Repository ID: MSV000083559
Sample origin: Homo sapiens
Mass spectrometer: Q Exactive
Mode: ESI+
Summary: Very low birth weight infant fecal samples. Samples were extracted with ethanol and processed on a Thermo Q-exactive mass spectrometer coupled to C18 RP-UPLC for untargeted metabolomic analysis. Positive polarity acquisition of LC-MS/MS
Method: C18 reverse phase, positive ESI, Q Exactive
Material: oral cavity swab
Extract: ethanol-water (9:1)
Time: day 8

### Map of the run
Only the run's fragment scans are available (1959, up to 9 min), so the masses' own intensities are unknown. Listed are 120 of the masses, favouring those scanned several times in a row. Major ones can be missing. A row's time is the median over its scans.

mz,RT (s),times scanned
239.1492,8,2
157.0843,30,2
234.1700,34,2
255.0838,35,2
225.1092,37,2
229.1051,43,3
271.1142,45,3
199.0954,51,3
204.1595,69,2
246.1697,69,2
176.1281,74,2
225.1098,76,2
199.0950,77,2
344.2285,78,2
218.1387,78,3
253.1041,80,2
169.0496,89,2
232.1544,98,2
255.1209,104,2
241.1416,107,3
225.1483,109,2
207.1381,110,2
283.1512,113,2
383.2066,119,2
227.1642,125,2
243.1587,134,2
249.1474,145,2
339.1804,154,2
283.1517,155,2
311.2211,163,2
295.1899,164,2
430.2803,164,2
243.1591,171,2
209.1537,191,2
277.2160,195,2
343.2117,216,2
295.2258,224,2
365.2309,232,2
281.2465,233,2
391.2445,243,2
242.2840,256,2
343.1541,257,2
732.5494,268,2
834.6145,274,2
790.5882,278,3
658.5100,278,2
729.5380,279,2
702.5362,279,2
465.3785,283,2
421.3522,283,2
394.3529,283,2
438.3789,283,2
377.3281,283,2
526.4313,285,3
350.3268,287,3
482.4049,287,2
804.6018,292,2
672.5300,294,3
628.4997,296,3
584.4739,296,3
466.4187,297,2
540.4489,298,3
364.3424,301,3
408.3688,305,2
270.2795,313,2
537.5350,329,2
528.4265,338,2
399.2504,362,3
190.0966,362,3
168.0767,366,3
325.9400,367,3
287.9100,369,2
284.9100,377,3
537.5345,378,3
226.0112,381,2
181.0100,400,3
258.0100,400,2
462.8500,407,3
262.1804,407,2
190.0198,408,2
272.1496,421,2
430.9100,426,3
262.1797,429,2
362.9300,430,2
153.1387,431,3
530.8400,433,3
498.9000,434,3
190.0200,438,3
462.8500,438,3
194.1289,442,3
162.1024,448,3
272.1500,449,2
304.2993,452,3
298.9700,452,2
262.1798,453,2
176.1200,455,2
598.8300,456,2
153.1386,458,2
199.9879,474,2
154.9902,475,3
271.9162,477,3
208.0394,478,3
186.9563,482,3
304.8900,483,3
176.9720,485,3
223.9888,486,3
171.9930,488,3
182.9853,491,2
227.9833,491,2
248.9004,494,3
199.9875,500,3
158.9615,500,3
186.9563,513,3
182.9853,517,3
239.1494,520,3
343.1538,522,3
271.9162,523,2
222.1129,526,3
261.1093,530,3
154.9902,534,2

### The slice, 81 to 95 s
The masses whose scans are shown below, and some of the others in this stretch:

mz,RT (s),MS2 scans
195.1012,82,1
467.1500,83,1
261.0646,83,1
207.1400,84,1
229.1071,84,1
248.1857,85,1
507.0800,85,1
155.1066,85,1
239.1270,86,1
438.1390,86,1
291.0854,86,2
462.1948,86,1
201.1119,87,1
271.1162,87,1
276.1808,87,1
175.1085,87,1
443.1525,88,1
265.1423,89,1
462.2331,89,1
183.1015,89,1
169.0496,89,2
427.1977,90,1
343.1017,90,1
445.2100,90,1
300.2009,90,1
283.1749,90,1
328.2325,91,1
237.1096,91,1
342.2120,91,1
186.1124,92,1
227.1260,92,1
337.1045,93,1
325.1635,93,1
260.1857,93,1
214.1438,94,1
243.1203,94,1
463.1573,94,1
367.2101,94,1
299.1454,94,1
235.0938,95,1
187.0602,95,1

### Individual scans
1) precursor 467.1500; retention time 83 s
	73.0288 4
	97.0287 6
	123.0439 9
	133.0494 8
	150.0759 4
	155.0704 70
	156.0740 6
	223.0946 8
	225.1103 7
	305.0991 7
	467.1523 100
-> Ion formula probably C20H28NaO11+. A better scan would help confirm this.
Peaks: 467.1523 C20H28NaO11+ precursor | 305.0991 C14H18NaO6+ | 225.1103 C10H18NaO4+ | 223.0946 C10H16NaO4+ | 155.0704 C8H11O3+ | 133.0494 C5H9O4+ | 123.0439 C7H7O2+ | 97.0287 C5H5O2+ | 73.0288 C3H5O2+

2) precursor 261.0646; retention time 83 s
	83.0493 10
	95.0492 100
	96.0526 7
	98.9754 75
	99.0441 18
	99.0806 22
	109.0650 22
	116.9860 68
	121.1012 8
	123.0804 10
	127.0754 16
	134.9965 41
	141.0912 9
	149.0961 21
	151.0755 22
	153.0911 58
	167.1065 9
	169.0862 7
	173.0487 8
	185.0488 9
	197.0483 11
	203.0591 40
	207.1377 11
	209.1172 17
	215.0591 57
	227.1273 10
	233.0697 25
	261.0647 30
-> Reads as calcium adduct ion (CaC9H17O6+).

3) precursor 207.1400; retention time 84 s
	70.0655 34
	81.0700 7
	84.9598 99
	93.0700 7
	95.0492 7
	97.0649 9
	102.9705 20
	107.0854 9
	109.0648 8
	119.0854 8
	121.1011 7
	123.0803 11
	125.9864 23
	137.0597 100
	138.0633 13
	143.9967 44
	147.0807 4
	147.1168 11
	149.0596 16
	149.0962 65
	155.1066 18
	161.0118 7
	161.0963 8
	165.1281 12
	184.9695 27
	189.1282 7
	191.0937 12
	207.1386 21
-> Small ions: 165.1281 C11H17O+, 93.0700 C7H9+, 81.0700 C6H9+. No formula scored well. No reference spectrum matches.

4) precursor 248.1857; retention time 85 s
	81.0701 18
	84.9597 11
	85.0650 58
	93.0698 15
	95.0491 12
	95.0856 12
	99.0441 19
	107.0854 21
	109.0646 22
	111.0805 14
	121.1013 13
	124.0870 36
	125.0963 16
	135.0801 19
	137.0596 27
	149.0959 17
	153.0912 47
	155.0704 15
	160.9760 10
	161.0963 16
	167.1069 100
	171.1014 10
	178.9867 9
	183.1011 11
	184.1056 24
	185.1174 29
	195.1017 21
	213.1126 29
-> Ion C12H26NO4+, likely [M+NH4]+ of C12H22O4; structure open.
Peaks: 185.1174 C10H17O3+ | 171.1014 C9H15O3+ | 167.1069 C10H15O2+ | 153.0912 C9H13O2+ | 149.0959 C10H13O+ | 135.0801 C9H11O+ | 125.0963 C8H13O+ | 121.1013 C9H13+ | 111.0805 C7H11O+ | 109.0646 C7H9O+ | 107.0854 C8H11+ | 99.0441 C5H7O2+ | 95.0856 C7H11+ | 95.0491 C6H7O+ | 93.0698 C7H9+ | 85.0650 C5H9O+ | 81.0701 C6H9+

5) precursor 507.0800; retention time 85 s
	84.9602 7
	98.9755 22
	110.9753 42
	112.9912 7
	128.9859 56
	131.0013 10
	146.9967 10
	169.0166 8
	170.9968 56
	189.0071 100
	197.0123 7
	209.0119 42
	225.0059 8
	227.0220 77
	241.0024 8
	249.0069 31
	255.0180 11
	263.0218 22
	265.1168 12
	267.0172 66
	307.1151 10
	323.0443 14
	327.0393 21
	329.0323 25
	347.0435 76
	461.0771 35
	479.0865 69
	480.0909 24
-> Likely metal adduct ion.

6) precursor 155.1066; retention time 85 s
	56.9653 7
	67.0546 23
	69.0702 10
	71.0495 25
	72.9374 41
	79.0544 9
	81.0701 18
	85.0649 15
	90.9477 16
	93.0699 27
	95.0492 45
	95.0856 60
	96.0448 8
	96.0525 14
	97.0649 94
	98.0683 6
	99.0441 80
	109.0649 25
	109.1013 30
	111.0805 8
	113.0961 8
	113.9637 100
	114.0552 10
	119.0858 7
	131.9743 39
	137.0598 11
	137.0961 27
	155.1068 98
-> Composition C9H15O2+; not identified further. Possibly formed in the source.
Peaks: 155.1068 C9H15O2+ precursor | 137.0961 C9H13O+ (H2O lost) | 119.0858 C9H11+ (2 H2O lost) | 113.0961 C7H13O+ (C2H2O lost) | 111.0805 C7H11O+ (C2H4O lost) | 109.1013 C8H13+ (CH2O2 lost) | 109.0649 C7H9O+ (C2H6O lost) | 99.0441 C5H7O2+ (C4H8 lost) | 97.0649 C6H9O+ (C3H6O lost) | 95.0856 C7H11+ (C2H4O2 lost) | 95.0492 C6H7O+ (C3H8O lost) | 93.0699 C7H9+ (C2H6O2 lost) | 85.0649 C5H9O+ (C4H6O lost) | 81.0701 C6H9+ (C3H6O2 lost) | 79.0544 C6H7+ (C3H8O2 lost) | 71.0495 C4H7O+ (C5H8O lost) | 69.0702 C5H9+ (C4H6O2 lost) | 67.0546 C5H7+ (C4H8O2 lost)

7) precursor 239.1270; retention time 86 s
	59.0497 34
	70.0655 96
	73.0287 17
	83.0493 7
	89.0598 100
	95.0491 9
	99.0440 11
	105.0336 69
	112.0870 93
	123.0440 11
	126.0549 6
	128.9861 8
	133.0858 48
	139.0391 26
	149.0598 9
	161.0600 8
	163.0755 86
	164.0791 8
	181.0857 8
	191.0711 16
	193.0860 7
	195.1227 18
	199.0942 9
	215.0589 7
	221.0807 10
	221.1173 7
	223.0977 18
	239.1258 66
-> Small ions: 89.0598 C4H9O2+, 73.0287 C3H5O2+, 70.0655 C4H8N+, 59.0497 C3H7O+. Possible markers: 89.0598 (polyethylene glycol unit), 70.0655 (proline immonium). No formula scored well. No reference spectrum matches.

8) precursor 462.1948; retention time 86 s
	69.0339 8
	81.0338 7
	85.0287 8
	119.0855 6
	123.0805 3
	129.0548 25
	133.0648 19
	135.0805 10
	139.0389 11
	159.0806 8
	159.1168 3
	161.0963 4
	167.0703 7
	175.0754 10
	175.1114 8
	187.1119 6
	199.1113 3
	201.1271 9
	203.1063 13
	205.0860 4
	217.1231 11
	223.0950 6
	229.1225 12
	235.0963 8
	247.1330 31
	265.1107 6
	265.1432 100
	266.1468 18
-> Ion C20H32NO11+, likely [M+NH4]+ of C20H28O11; structure open. A better scan would help confirm this.
Peaks: 265.1432 C15H21O4+ | 247.1330 C15H19O3+ | 235.0963 C13H15O4+ | 229.1225 C15H17O2+ | 223.0950 C12H15O4+ | 217.1231 C14H17O2+ | 203.1063 C13H15O2+ | 201.1271 C14H17O+ | 187.1119 C13H15O+ | 175.1114 C12H15O+ | 175.0754 C11H11O2+ | 167.0703 C9H11O3+ | 159.0806 C11H11O+ | 139.0389 C7H7O3+ | 135.0805 C9H11O+ | 133.0648 C9H9O+ | 129.0548 C6H9O3+ | 119.0855 C9H11+ | 85.0287 C4H5O2+ | 81.0338 C5H5O+ | 69.0339 C4H5O+

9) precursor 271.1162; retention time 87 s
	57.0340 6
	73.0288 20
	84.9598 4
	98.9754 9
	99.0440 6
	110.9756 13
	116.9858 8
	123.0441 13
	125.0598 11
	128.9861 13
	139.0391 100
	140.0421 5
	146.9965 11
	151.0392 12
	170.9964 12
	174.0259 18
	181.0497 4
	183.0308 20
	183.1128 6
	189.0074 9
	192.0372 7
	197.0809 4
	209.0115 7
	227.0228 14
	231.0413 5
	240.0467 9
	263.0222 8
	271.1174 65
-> Mass differences fit C6H10O4 to 125.0598. Small ions: 73.0288 C3H5O2+, 57.0340 C3H5O+. No formula scored well. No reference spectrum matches.

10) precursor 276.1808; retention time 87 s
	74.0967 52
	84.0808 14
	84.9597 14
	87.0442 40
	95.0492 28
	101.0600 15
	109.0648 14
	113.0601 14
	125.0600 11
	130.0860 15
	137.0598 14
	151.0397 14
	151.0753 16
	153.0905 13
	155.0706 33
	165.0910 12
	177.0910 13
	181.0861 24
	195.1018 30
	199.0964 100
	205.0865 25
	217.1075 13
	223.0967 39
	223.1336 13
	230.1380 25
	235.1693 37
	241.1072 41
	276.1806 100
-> Ion formula probably C13H26NO5+. Another ion of the same compound would help confirm this.
Peaks: 276.1806 C13H26NO5+ precursor | 230.1380 C11H20NO4+ (C2H6O lost) | 223.1336 C13H19O3+ (2 H2O + NH3 lost) | 217.1075 C10H17O5+ (C3H9N lost) | 199.0964 C10H15O4+ | 195.1018 C11H15O3+ | 181.0861 C10H13O3+ | 177.0910 C11H13O2+ | 165.0910 C10H13O2+ | 151.0753 C9H11O2+ | 151.0397 C8H7O3+ | 137.0598 C8H9O2+ | 130.0860 C6H12NO2+ | 125.0600 C7H9O2+ | 113.0601 C6H9O2+ | 109.0648 C7H9O+ | 101.0600 C5H9O2+ | 95.0492 C6H7O+ | 87.0442 C4H7O2+ | 84.0808 C5H10N+ | 74.0967 C4H12N+

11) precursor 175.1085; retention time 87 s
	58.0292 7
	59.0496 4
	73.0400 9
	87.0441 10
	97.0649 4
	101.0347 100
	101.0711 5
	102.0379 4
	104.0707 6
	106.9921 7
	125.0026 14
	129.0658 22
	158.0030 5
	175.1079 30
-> Ion C7H15N2O3+, likely [M+H]+ of C7H14N2O3; structure open.
Candidates for C7H14N2O3 [M+H]+, with the chance of each: 34% 4,5-diethoxyimidazolidin-2-one, CCOC1NC(=O)NC1OCC | 66% none of these
Peaks: 175.1079 C7H15N2O3+ precursor | 129.0658 C5H9N2O2+ (C2H6O lost) | 104.0707 C4H10NO2+ (C3H5NO lost) | 101.0711 C4H9N2O+ (C3H6O2 lost) | 101.0347 C3H5N2O2+ (C4H10O lost) | 87.0441 C4H7O2+ (C3H8N2O lost) | 73.0400 C2H5N2O+ | 59.0496 C3H7O+ | 58.0292 C2H4NO+

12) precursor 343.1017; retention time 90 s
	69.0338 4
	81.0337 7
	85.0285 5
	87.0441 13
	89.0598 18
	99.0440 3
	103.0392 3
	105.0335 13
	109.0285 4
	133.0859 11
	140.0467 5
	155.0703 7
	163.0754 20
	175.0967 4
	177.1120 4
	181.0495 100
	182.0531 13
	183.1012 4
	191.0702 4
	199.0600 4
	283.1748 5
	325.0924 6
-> Tentatively COc1cc(C(=O)OCC2OC(O)C(O)C(O)C2O)cc(OC)c1O or a related isomer (C15H20O10, [M+H-H2O]+). Likely class: Tannins.
Peaks: 325.0924 C15H17O8+ (H2O lost) | 191.0702 C11H11O3+ | 181.0495 C9H9O4+ | 175.0967 C8H15O4+ | 163.0754 C10H11O2+ | 155.0703 C8H11O3+ | 133.0859 C6H13O3+ | 109.0285 C6H5O2+ | 105.0335 C7H5O+ | 89.0598 C4H9O2+ | 87.0441 C4H7O2+ | 85.0285 C4H5O2+ | 81.0337 C5H5O+

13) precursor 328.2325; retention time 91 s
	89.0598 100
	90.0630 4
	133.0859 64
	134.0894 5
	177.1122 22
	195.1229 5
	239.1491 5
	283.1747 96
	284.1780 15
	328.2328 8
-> [M+NH4]+ of C14H30O7; best candidate, uncertain: CCOCCOCCOCCOCCOCCOCCO. Likely class: Organooxygen compounds.
Candidates for C14H30O7 [M+NH4]+, with the chance of each: 63% CCOCCOCCOCCOCCOCCOCCO | 37% none of these
Peaks: 328.2328 C14H34NO7+ precursor | 283.1747 C12H27O7+ (C2H7N lost) | 239.1491 C10H23O6+ (C4H11NO lost) | 195.1229 C8H19O5+ | 177.1122 C8H17O4+ | 133.0859 C6H13O3+ | 89.0598 C4H9O2+

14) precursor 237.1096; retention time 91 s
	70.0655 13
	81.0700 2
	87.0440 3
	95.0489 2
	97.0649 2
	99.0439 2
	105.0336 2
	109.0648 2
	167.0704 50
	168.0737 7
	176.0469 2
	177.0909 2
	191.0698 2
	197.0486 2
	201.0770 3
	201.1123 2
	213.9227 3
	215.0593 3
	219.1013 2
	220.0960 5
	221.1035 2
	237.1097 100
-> Small ions: 87.0440 C4H7O2+, 70.0655 C4H8N+. Possible markers: 70.0655 (proline immonium). No formula scored well. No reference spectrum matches.

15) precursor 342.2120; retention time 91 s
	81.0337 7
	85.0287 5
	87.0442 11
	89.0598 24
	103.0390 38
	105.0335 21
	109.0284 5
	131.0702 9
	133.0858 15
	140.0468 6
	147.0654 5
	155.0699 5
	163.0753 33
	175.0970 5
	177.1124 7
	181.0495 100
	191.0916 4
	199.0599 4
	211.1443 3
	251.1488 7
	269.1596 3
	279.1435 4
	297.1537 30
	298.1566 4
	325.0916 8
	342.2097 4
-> Ion C14H32NO8+, likely [M+NH4]+ of C14H28O8; structure open.
Candidates for C14H28O8 [M+NH4]+, with the chance of each: 12% CCOC(=O)COCCOCCOCCOCCOCCO | 88% none of these
Peaks: 342.2097 C14H32NO8+ precursor | 297.1537 C12H25O8+ (C2H7N lost) | 251.1488 C11H23O6+ (C3H9NO2 lost) | 181.0495 C9H9O4+ | 177.1124 C8H17O4+ | 175.0970 C8H15O4+ | 163.0753 C10H11O2+ | 155.0699 C8H11O3+ | 147.0654 C6H11O4+ | 133.0858 C6H13O3+ | 131.0702 C6H11O3+ | 109.0284 C6H5O2+ | 105.0335 C7H5O+ | 103.0390 C4H7O3+ | 89.0598 C4H9O2+ | 87.0442 C4H7O2+ | 85.0287 C4H5O2+ | 81.0337 C5H5O+

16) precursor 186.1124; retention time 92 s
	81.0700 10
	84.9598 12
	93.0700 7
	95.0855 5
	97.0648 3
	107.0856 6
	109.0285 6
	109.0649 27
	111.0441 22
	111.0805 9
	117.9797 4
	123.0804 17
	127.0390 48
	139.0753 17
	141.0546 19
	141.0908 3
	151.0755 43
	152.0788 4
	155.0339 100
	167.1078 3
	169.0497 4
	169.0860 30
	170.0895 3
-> Ion C9H16NO3+, likely [M+NH4]+ of C9H12O3; structure open.
Peaks: 169.0860 C9H13O3+ (NH3 lost) | 151.0755 C9H11O2+ (H2O + NH3 lost) | 141.0546 C7H9O3+ (C2H7N lost) | 139.0753 C8H11O2+ (CH5NO lost) | 127.0390 C6H7O3+ (C3H9N lost) | 123.0804 C8H11O+ (CH5NO2 lost) | 111.0805 C7H11O+ (C2H5NO2 lost) | 111.0441 C6H7O2+ (C3H9NO lost) | 109.0649 C7H9O+ (C2H7NO2 lost) | 109.0285 C6H5O2+ | 107.0856 C8H11+ (CH5NO3 lost) | 95.0855 C7H11+ (C2H5NO3 lost) | 93.0700 C7H9+ (C2H7NO3 lost) | 81.0700 C6H9+

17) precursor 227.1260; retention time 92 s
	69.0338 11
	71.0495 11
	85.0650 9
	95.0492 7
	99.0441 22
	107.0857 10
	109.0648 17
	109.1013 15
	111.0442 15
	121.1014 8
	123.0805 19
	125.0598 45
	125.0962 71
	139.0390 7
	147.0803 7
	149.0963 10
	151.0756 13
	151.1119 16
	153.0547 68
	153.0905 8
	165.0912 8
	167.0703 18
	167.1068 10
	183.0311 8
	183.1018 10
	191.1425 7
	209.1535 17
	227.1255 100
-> Small ions: 121.1014 C9H13+, 109.1013 C8H13+, 107.0857 C8H11+. No formula scored well. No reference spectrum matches.

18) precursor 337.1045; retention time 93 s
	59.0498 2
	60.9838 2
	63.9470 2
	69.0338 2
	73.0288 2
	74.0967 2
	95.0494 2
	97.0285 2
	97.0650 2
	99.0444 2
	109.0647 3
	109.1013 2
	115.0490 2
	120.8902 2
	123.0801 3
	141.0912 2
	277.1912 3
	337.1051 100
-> Composition C18H18NaO5+; not identified further. Another ion of the same compound would help confirm this.
Peaks: 337.1051 C18H18NaO5+ precursor | 141.0912 C8H13O2+ | 123.0801 C8H11O+ | 109.1013 C8H13+ | 109.0647 C7H9O+ | 99.0444 C5H7O2+ | 97.0650 C6H9O+ | 97.0285 C5H5O2+ | 95.0494 C6H7O+ | 73.0288 C3H5O2+ | 69.0338 C4H5O+ | 59.0498 C3H7O+

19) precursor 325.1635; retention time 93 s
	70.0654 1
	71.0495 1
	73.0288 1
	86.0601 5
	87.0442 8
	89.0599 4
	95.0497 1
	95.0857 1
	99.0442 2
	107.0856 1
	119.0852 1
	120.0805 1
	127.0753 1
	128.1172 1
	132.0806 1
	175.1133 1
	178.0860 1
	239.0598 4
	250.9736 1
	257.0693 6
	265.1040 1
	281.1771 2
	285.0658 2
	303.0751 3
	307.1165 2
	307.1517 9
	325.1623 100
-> Mass differences fit H2O to 307.1517. Small ions: 132.0806 C9H10N+, 128.1172 C6H14N3+, 120.0805 C8H10N+, 119.0852 C9H11+, 107.0856 C8H11+, 95.0857 C7H11+, 95.0497 C6H7O+, 89.0599 C4H9O2+, 87.0442 C4H7O2+, 86.0601 C4H8NO+, 73.0288 C3H5O2+, 70.0654 C4H8N+. Possible markers: 89.0599 (polyethylene glycol unit). No formula scored well. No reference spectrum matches.

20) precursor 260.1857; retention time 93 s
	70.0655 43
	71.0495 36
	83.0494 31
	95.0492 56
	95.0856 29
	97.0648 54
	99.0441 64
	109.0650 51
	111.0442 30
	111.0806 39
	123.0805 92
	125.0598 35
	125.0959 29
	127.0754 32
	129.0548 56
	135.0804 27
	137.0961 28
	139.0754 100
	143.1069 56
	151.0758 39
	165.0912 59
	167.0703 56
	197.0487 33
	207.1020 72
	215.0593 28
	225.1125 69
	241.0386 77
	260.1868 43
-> Composition C13H26NO4+; not identified further. A better scan would help confirm this.
Peaks: 260.1868 C13H26NO4+ precursor | 165.0912 C10H13O2+ | 143.1069 C8H15O2+ | 139.0754 C8H11O2+ | 137.0961 C9H13O+ | 135.0804 C9H11O+ | 129.0548 C6H9O3+ | 127.0754 C7H11O2+ | 125.0959 C8H13O+ | 125.0598 C7H9O2+ | 123.0805 C8H11O+ | 111.0806 C7H11O+ | 111.0442 C6H7O2+ | 109.0650 C7H9O+ | 99.0441 C5H7O2+ | 97.0648 C6H9O+ | 95.0856 C7H11+ | 95.0492 C6H7O+ | 83.0494 C5H7O+ | 71.0495 C4H7O+

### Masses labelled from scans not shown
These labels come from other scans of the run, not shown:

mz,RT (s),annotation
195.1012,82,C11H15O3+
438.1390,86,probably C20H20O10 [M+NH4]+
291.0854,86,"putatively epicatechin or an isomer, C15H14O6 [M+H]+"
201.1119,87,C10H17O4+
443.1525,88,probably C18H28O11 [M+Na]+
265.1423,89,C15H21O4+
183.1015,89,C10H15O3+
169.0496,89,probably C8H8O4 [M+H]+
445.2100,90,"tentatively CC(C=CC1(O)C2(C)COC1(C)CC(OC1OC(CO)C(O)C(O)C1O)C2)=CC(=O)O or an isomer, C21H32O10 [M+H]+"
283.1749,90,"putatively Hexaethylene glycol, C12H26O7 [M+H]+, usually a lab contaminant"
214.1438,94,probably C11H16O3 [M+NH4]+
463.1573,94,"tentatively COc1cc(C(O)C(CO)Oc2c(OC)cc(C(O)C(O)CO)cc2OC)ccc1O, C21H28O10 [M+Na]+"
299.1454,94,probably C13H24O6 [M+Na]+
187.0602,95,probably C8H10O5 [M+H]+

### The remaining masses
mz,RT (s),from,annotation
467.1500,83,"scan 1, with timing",probably [M+Na]+ of the molecule that gives 462.1948 (C20H28O11)
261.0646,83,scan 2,probably a calcium adduct ion
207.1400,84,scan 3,unknown
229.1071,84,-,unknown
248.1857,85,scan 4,probably C12H22O4 [M+NH4]+
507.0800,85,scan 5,probably a metal adduct ion
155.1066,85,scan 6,C9H15O2+
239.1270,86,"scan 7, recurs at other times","unknown (perhaps background, or a peak's tail)"
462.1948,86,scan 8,probably C20H28O11 [M+NH4]+
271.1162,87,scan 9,unknown
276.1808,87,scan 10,tentatively C13H26NO5+
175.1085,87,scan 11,probably C7H14N2O3 [M+H]+
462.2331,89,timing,probably [M+NH4]+ of the molecule that gives 445.2100 (C21H32O10)
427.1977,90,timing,probably [M+H-H2O]+ of the molecule that gives 445.2100 (C21H32O10)
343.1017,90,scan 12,"tentatively COc1cc(C(=O)OCC2OC(O)C(O)C(O)C2O)cc(OC)c1O or an isomer, C15H20O10 [M+H-H2O]+"
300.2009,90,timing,"probably [M+NH4]+ of the molecule that gives 283.1749 (putatively Hexaethylene glycol), usually a lab contaminant"
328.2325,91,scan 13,"tentatively CCOCCOCCOCCOCCOCCOCCO, C14H30O7 [M+NH4]+, usually a lab contaminant"
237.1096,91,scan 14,unknown
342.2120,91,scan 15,probably C14H28O8 [M+NH4]+
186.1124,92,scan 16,probably C9H12O3 [M+NH4]+
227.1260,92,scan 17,unknown
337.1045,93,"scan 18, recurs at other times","probably C18H18NaO5+ (perhaps background, or a peak's tail)"
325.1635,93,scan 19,unknown
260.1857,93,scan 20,probably C13H26NO4+
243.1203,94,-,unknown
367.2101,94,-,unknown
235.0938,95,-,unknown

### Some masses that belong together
- At 86 s, 2 masses probably come from one molecule, C20H28O11: 462.1948 [M+NH4]+ and 467.1500 [M+Na]+.
- At 90 s, 3 masses probably come from one molecule, tentatively CC(C=CC1(O)C2(C)COC1(C)CC(OC1OC(CO)C(O)C(O)C1O)C2)=CC(=O)O or an isomer (C21H32O10): 445.2100 [M+H]+, 462.2331 [M+NH4]+ and 427.1977 [M+H-H2O]+.
- At 90 s, 2 masses probably come from one molecule, putatively Hexaethylene glycol (C12H26O7), usually a lab contaminant: 283.1749 [M+H]+ and 300.2009 [M+NH4]+.